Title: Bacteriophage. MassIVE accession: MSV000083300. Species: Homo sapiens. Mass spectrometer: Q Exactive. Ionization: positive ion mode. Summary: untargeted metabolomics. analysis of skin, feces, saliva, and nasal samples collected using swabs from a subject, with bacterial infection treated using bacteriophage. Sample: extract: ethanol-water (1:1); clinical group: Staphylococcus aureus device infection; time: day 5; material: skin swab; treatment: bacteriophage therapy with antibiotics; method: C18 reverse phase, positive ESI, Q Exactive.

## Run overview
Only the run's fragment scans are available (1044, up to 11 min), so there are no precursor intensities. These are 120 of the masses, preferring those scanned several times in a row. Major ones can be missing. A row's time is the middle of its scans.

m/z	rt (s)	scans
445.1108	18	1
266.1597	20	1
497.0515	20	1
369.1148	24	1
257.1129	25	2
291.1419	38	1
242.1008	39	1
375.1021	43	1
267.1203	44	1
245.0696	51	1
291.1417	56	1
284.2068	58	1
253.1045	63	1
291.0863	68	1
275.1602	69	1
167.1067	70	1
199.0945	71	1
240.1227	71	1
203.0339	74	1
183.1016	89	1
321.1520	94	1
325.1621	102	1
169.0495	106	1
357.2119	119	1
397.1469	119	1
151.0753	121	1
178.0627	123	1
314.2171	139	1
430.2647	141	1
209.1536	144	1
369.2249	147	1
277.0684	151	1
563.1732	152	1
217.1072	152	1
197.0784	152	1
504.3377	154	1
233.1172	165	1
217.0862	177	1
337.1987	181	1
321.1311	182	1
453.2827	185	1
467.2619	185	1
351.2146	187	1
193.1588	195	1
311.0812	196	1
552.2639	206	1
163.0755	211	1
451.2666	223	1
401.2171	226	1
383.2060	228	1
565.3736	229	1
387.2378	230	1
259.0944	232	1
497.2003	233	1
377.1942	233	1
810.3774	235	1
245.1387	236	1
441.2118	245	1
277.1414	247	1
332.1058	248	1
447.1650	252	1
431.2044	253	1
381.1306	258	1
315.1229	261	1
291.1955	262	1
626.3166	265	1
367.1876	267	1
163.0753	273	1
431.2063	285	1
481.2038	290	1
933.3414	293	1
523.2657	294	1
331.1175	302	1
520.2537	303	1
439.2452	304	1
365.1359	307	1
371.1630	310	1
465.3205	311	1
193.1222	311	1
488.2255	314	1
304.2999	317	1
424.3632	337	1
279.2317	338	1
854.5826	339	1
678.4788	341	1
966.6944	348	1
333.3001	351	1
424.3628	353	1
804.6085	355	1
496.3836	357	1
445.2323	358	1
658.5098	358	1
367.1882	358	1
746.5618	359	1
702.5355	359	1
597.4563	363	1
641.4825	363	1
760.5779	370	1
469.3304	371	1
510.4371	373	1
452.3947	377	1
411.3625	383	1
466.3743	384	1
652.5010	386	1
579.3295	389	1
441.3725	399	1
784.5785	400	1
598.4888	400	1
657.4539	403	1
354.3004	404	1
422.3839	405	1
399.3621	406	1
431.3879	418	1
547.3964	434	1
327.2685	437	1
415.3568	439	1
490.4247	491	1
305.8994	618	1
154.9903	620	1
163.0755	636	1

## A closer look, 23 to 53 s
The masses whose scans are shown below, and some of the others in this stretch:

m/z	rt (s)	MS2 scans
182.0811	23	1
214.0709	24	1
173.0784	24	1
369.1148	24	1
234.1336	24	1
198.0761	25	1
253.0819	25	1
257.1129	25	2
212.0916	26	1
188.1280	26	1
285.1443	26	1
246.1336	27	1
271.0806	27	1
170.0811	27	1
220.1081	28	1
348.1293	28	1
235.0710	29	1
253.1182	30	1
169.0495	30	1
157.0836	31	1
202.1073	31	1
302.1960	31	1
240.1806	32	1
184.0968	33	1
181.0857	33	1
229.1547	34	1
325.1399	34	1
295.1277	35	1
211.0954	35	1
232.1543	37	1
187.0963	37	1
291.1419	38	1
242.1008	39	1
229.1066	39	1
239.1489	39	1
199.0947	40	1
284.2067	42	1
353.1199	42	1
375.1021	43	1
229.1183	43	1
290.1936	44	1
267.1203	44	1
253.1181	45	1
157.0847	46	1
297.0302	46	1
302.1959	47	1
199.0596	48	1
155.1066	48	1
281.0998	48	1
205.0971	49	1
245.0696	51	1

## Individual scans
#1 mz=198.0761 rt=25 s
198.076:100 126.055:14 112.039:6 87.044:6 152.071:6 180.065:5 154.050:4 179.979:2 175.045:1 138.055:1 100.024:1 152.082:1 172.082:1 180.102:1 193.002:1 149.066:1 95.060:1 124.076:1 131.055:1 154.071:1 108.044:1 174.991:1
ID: Composition C9H12NO4+; not identified further.
Peaks:
  198.076 C9H12NO4+ (precursor)
  180.065 C9H10NO3+ (loss of H2O)
  154.050 C7H8NO3+ (loss of C2H4O)
  152.071 C8H10NO2+ (loss of CH2O2)
  138.055 C7H8NO2+ (loss of C2H4O2)
  126.055 C6H8NO2+ (loss of C3H4O2)
  124.076 C7H10NO+ (loss of C2H2O3)
  112.039 C5H6NO2+ (loss of C4H6O2)
  108.044 C6H6NO+ (loss of C3H6O3)
  87.044 C4H7O2+

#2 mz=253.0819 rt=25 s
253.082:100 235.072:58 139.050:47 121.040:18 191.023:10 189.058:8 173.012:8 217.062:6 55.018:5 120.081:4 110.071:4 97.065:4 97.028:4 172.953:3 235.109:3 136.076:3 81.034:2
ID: Best ion formula, uncertain: C11H13N2O5+.
Peaks:
  253.082 C11H13N2O5+ (precursor)
  235.072 C11H11N2O4+ (loss of H2O)
  217.062 C11H9N2O3+ (loss of 2 H2O)
  139.050 C6H7N2O2+
  136.076 C8H10NO+
  121.040 C6H5N2O+
  120.081 C8H10N+
  97.065 C6H9O+
  97.028 C5H5O2+
  81.034 C5H5O+
  55.018 C3H3O+

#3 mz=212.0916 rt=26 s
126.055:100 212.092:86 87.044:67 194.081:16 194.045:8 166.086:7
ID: Composition C10H14NO4+; not identified further.
Peaks:
  212.092 C10H14NO4+ (precursor)
  194.081 C10H12NO3+ (loss of H2O)
  166.086 C9H12NO2+ (loss of CH2O2)
  126.055 C6H8NO2+ (loss of C4H6O2)
  87.044 C4H7O2+

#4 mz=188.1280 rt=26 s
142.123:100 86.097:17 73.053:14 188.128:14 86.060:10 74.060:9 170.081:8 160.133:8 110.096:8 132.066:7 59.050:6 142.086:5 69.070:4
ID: Composition C9H18NO3+; not identified further. May be an in-source fragment.
Peaks:
  188.128 C9H18NO3+ (precursor)
  160.133 C8H18NO2+ (loss of CO)
  142.123 C8H16NO+ (loss of CH2O2)
  142.086 C7H12NO2+ (loss of C2H6O)
  132.066 C5H10NO3+ (loss of C4H8)
  110.096 C7H12N+ (loss of C2H6O3)
  86.097 C5H12N+
  86.060 C4H8NO+
  74.060 C3H8NO+
  69.070 C5H9+
  59.050 C3H7O+

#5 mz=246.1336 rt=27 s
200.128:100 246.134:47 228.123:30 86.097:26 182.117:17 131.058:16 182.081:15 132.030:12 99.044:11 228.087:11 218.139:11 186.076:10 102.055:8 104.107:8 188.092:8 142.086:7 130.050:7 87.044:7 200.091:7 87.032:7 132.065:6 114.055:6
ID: Composition C11H20NO5+; not identified further. Class: Carboxylic acids and derivatives.
Peaks:
  246.134 C11H20NO5+ (precursor)
  228.123 C11H18NO4+ (loss of H2O)
  218.139 C10H20NO4+ (loss of CO)
  200.128 C10H18NO3+ (loss of CH2O2)
  200.091 C9H14NO4+ (loss of C2H6O)
  188.092 C8H14NO4+ (loss of C3H6O)
  186.076 C8H12NO4+ (loss of C3H8O)
  182.117 C10H16NO2+ (loss of CH2O2 + H2O)
  182.081 C9H12NO3+
  142.086 C7H12NO2+
  132.065 C5H10NO3+
  132.030 C4H6NO4+
  130.050 C5H8NO3+
  114.055 C5H8NO2+
  104.107 C5H14NO+
  102.055 C4H8NO2+
  99.044 C5H7O2+
  87.044 C4H7O2+
  86.097 C5H12N+

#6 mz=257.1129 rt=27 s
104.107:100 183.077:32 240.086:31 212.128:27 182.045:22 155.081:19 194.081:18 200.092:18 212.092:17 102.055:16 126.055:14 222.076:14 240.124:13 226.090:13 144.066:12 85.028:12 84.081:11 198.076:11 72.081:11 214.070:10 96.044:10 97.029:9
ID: Best ion formula, uncertain: C11H17N2O5+.
Peaks:
  240.086 C11H14NO5+ (loss of NH3)
  222.076 C11H12NO4+ (loss of H2O + NH3)
  212.092 C10H14NO4+ (loss of CH3NO)
  200.092 C9H14NO4+ (loss of C2H3NO)
  198.076 C9H12NO4+ (loss of C2H5NO)
  194.081 C10H12NO3+ (loss of CH5NO2)
  183.077 C8H11N2O3+ (loss of C3H6O2)
  182.045 C8H8NO4+ (loss of C3H9NO)
  155.081 C7H11N2O2+
  144.066 C6H10NO3+
  126.055 C6H8NO2+
  104.107 C5H14NO+
  102.055 C4H8NO2+
  97.029 C5H5O2+
  96.044 C5H6NO+
  85.028 C4H5O2+
  84.081 C5H10N+
  72.081 C4H10N+

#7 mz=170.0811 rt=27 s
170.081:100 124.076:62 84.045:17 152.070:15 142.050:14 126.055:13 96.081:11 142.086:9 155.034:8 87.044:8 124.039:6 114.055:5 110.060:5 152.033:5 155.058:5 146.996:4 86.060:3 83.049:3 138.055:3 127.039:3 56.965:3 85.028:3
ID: Composition C8H12NO3+; not identified further.
Peaks:
  170.081 C8H12NO3+ (precursor)
  152.070 C8H10NO2+ (loss of H2O)
  142.086 C7H12NO2+ (loss of CO)
  142.050 C6H8NO3+ (loss of C2H4)
  138.055 C7H8NO2+ (loss of CH4O)
  127.039 C6H7O3+ (loss of C2H5N)
  126.055 C6H8NO2+ (loss of C2H4O)
  124.076 C7H10NO+ (loss of CH2O2)
  124.039 C6H6NO2+ (loss of C2H6O)
  114.055 C5H8NO2+ (loss of C3H4O)
  110.060 C6H8NO+ (loss of C2H4O2)
  96.081 C6H10N+ (loss of C2H2O3)
  87.044 C4H7O2+ (loss of C4H5NO)
  86.060 C4H8NO+ (loss of C4H4O2)
  85.028 C4H5O2+ (loss of C4H7NO)
  84.045 C4H6NO+ (loss of C4H6O2)
  83.049 C5H7O+ (loss of C3H5NO2)

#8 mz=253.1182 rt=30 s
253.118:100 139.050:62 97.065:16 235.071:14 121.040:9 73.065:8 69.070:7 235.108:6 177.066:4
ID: Composition C12H17N2O4+; not identified further.
Peaks:
  253.118 C12H17N2O4+ (precursor)
  235.108 C12H15N2O3+ (loss of H2O)
  177.066 C9H9N2O2+ (loss of C3H8O2)
  139.050 C6H7N2O2+
  121.040 C6H5N2O+
  97.065 C6H9O+
  73.065 C4H9O+
  69.070 C5H9+

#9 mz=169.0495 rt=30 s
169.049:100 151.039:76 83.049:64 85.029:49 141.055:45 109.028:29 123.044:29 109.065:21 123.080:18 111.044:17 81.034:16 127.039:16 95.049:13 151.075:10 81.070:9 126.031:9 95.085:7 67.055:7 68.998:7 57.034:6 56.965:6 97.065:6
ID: Composition C8H9O4+; not identified further.
Peaks:
  169.049 C8H9O4+ (precursor)
  151.039 C8H7O3+ (loss of H2O)
  141.055 C7H9O3+ (loss of CO)
  127.039 C6H7O3+ (loss of C2H2O)
  126.031 C6H6O3+•
  123.044 C7H7O2+ (loss of CH2O2)
  111.044 C6H7O2+ (loss of C2H2O2)
  109.028 C6H5O2+ (loss of C2H4O2)
  97.065 C6H9O+ (loss of C2O3)
  95.049 C6H7O+ (loss of C2H2O3)
  85.029 C4H5O2+ (loss of C4H4O2)
  83.049 C5H7O+ (loss of C3H2O3)
  81.070 C6H9+ (loss of C2O4)
  81.034 C5H5O+ (loss of C3H4O3)
  68.998 C3HO2+
  67.055 C5H7+
  57.034 C3H5O+

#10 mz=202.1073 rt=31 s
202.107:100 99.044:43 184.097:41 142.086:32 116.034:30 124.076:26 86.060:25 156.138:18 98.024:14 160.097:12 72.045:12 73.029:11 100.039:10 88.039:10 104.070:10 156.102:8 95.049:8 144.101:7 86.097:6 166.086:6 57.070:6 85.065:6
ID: Composition C9H16NO4+; not identified further.
Peaks:
  202.107 C9H16NO4+ (precursor)
  184.097 C9H14NO3+ (loss of H2O)
  166.086 C9H12NO2+ (loss of 2 H2O)
  160.097 C7H14NO3+ (loss of C2H2O)
  156.102 C8H14NO2+ (loss of CH2O2)
  144.101 C7H14NO2+ (loss of C2H2O2)
  142.086 C7H12NO2+ (loss of C2H4O2)
  124.076 C7H10NO+ (loss of C2H6O3)
  116.034 C4H6NO3+ (loss of C5H10O)
  104.070 C4H10NO2+ (loss of C5H6O2)
  100.039 C4H6NO2+
  99.044 C5H7O2+
  98.024 C4H4NO2+
  95.049 C6H7O+
  88.039 C3H6NO2+
  86.097 C5H12N+
  86.060 C4H8NO+
  85.065 C5H9O+
  73.029 C3H5O2+
  72.045 C3H6NO+
  57.070 C4H9+

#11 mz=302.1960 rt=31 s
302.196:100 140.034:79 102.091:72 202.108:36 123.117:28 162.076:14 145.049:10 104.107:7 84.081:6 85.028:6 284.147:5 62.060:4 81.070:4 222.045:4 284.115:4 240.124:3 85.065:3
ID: Ion C15H28NO5+, likely [M+H]+ of C15H27NO5; structure open.
Peaks:
  302.196 C15H28NO5+ (precursor)
  202.108 C9H16NO4+
  162.076 C6H12NO4+
  145.049 C6H9O4+
  140.034 C6H6NO3+
  123.117 C9H15+
  104.107 C5H14NO+
  102.091 C5H12NO+
  85.065 C5H9O+
  85.028 C4H5O2+
  84.081 C5H10N+
  81.070 C6H9+
  62.060 C2H8NO+

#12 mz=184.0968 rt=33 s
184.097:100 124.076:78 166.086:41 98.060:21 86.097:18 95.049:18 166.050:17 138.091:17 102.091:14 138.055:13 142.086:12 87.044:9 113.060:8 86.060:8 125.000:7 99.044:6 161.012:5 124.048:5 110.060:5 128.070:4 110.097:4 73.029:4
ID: Composition C9H14NO3+; not identified further.
Peaks:
  184.097 C9H14NO3+ (precursor)
  166.086 C9H12NO2+ (loss of H2O)
  142.086 C7H12NO2+ (loss of C2H2O)
  138.091 C8H12NO+ (loss of CH2O2)
  138.055 C7H8NO2+ (loss of C2H6O)
  128.070 C6H10NO2+ (loss of C3H4O)
  124.076 C7H10NO+ (loss of C2H4O2)
  113.060 C6H9O2+ (loss of C3H5NO)
  110.097 C7H12N+ (loss of C2H2O3)
  110.060 C6H8NO+ (loss of C3H6O2)
  102.091 C5H12NO+ (loss of C4H2O2)
  99.044 C5H7O2+ (loss of C4H7NO)
  98.060 C5H8NO+ (loss of C4H6O2)
  95.049 C6H7O+ (loss of C3H7NO2)
  87.044 C4H7O2+ (loss of C5H7NO)
  86.097 C5H12N+ (loss of C4H2O3)
  86.060 C4H8NO+ (loss of C5H6O2)
  73.029 C3H5O2+

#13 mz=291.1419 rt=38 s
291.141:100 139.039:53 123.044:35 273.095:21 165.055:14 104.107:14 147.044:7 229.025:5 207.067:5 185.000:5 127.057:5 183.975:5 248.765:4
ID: Small ions: 123.044 C7H7O2+, 104.107 C5H14NO+.

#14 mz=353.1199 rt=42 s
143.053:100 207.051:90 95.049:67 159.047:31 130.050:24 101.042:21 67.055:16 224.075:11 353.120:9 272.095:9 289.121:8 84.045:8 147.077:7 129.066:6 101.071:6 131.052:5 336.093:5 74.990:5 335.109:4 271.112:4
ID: Ion C13H25N2O5S2+, likely [M+H]+ of C13H24N2O5S2; structure open. Class: Carboxylic acids and derivatives.
Peaks:
  353.120 C13H25N2O5S2+ (precursor)
  336.093 C13H22NO5S2+ (loss of NH3)
  335.109 C13H23N2O4S2+ (loss of H2O)
  289.121 C12H21N2O4S+ (loss of CH4OS)
  272.095 C12H18NO4S+
  207.051 C8H15O2S2+
  159.047 C7H11O2S+
  147.077 C5H11N2O3+
  143.053 C7H11OS+
  130.050 C5H8NO3+
  129.066 C5H9N2O2+
  101.071 C4H9N2O+
  101.042 C5H9S+
  95.049 C6H7O+
  84.045 C4H6NO+
  74.990 C2H3OS+
  67.055 C5H7+

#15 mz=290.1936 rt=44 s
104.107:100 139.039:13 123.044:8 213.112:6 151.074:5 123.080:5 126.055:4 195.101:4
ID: Small ions: 104.107 C5H14NO+.

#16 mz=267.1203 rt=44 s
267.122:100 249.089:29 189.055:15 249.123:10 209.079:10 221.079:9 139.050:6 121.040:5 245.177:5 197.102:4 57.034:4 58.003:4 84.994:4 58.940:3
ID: Best ion formula, uncertain: C12H20NaO5+. This scan alone may not settle the call.

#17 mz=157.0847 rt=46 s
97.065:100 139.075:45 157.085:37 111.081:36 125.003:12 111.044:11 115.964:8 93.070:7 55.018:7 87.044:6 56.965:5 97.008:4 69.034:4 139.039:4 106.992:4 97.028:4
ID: Losses from the precursor: H2O to 139.075. Small ions: 111.081 C7H11O+, 111.044 C6H7O2+, 97.065 C6H9O+, 93.070 C7H9+, 87.044 C4H7O2+.

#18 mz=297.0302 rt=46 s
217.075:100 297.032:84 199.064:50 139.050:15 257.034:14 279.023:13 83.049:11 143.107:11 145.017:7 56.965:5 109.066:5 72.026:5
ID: Small ions: 139.050 C6H7N2O2+, 83.049 C5H7O+.

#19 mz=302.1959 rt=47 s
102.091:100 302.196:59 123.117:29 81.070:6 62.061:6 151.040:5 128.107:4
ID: Tentatively CC1(C)CC(OC(=O)CCC(=O)O)CC(C)(C)N1CCO (C15H27NO5, [M+H]+).
Peaks:
  302.196 C15H28NO5+ (precursor)
  151.040 C8H7O3+
  128.107 C7H14NO+
  123.117 C9H15+
  102.091 C5H12NO+
  81.070 C6H9+
  62.061 C2H8NO+
Ranked candidates for C15H27NO5 [M+H]+:
  CC1(C)CC(OC(=O)CCC(=O)O)CC(C)(C)N1CCO 64%
  CC1(C)CC(O)CC(C)(C)N1CCOC(=O)CCC(=O)O 5%
  CCON1C(C)(C)CC(OC(=O)CCC(=O)O)CC1(C)C 4%
  CC(O)N1C(C)(C)CC(OC(=O)CCC(=O)O)CC1(C)C 3%
  none of these 24%

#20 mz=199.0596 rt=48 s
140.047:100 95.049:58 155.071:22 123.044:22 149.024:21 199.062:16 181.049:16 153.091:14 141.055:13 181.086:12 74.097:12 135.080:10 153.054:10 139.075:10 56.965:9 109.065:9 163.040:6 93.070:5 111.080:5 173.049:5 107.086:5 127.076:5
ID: Tentatively Syringic acid, COc1cc(C(=O)O)cc(OC)c1O or a related isomer (C9H10O5, [M+H]+).
Peaks:
  199.062 C9H11O5+ (precursor)
  181.049 C9H9O4+ (loss of H2O)
  163.040 C9H7O3+ (loss of 2 H2O)
  155.071 C8H11O3+ (loss of CO2)
  153.054 C8H9O3+ (loss of CH2O2)
  149.024 C8H5O3+
  141.055 C7H9O3+ (loss of C2H2O2)
  140.047 C7H8O3+•
  127.076 C7H11O2+ (loss of C2O3)
  123.044 C7H7O2+ (loss of C2H4O3)
  111.080 C7H11O+ (loss of C2O4)
  109.065 C7H9O+ (loss of C2H2O4)
  95.049 C6H7O+
  93.070 C7H9+
Ranked candidates for C9H10O5 [M+H]+:
  Syringic acid, COc1cc(C(=O)O)cc(OC)c1O 29%
  3-Hydroxy-4,5-dimethoxybenzoic acid, COc1cc(C(=O)O)cc(O)c1OC 16%
  none of these 55%

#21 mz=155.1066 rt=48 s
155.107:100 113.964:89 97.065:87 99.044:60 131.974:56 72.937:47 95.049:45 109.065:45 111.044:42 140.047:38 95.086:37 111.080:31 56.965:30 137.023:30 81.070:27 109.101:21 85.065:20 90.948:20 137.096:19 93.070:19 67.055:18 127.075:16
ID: Ion C9H15O2+, likely [M+H]+ of C9H14O2; structure open.
Peaks:
  155.107 C9H15O2+ (precursor)
  137.096 C9H13O+ (loss of H2O)
  127.075 C7H11O2+ (loss of C2H4)
  111.080 C7H11O+ (loss of C2H4O)
  111.044 C6H7O2+ (loss of C3H8)
  109.101 C8H13+ (loss of CH2O2)
  109.065 C7H9O+ (loss of C2H6O)
  99.044 C5H7O2+ (loss of C4H8)
  97.065 C6H9O+ (loss of C3H6O)
  95.086 C7H11+ (loss of C2H4O2)
  95.049 C6H7O+ (loss of C3H8O)
  93.070 C7H9+ (loss of C2H6O2)
  85.065 C5H9O+ (loss of C4H6O)
  81.070 C6H9+ (loss of C3H6O2)
  67.055 C5H7+ (loss of C4H8O2)

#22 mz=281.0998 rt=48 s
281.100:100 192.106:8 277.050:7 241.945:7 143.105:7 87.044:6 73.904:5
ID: Best ion formula, uncertain: C12H18NaO6+. This scan alone may not settle the call.

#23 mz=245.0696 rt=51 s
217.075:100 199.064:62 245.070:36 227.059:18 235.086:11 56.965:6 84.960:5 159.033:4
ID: Reads as metal adduct ion.

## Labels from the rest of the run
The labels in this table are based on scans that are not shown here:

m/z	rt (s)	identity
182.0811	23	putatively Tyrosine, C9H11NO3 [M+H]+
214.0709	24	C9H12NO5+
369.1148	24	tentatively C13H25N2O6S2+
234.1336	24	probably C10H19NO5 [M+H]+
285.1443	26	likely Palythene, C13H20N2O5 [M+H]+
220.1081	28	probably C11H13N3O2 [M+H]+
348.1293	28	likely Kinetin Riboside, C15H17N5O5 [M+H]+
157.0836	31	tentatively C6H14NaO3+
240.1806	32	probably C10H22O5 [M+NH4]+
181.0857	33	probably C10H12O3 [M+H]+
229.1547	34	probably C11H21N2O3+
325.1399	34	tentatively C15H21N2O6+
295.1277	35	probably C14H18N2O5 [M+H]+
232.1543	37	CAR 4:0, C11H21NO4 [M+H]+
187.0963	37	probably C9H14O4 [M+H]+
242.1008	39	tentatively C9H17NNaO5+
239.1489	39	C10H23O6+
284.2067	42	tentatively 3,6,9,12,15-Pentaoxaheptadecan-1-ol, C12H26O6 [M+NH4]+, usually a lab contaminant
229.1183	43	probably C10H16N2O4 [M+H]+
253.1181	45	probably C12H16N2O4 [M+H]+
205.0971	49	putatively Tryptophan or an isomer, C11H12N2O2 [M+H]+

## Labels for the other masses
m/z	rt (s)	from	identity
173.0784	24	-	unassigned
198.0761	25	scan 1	C9H12NO4+
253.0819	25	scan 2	tentatively C11H13N2O5+
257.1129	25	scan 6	tentatively C11H17N2O5+
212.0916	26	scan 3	C10H14NO4+
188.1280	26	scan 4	C9H18NO3+
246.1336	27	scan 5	C11H20NO5+
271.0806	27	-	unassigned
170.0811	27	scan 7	C8H12NO3+
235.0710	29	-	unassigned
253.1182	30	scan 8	C12H17N2O4+
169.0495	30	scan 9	C8H9O4+
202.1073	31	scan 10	C9H16NO4+
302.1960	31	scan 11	probably C15H27NO5 [M+H]+
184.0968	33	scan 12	C9H14NO3+
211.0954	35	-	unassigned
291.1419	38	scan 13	unassigned
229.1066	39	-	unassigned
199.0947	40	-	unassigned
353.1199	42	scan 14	probably C13H24N2O5S2 [M+H]+
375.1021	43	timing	probably [M+Na]+ of the molecule that gives 353.1199 (C13H24N2O5S2)
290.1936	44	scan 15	unassigned
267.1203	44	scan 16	tentatively C12H20NaO5+
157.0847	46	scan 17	unassigned
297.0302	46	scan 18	unassigned
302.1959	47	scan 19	tentatively CC1(C)CC(OC(=O)CCC(=O)O)CC(C)(C)N1CCO, C15H27NO5 [M+H]+, usually a lab contaminant
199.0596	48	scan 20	tentatively Syringic acid or an isomer, C9H10O5 [M+H]+
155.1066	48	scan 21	probably C9H14O2 [M+H]+
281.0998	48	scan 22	tentatively C12H18NaO6+
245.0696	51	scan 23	probably a metal adduct ion

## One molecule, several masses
- At 42 s, 2 masses probably come from one molecule, C13H24N2O5S2: 353.1199 [M+H]+ and 375.1021 [M+Na]+.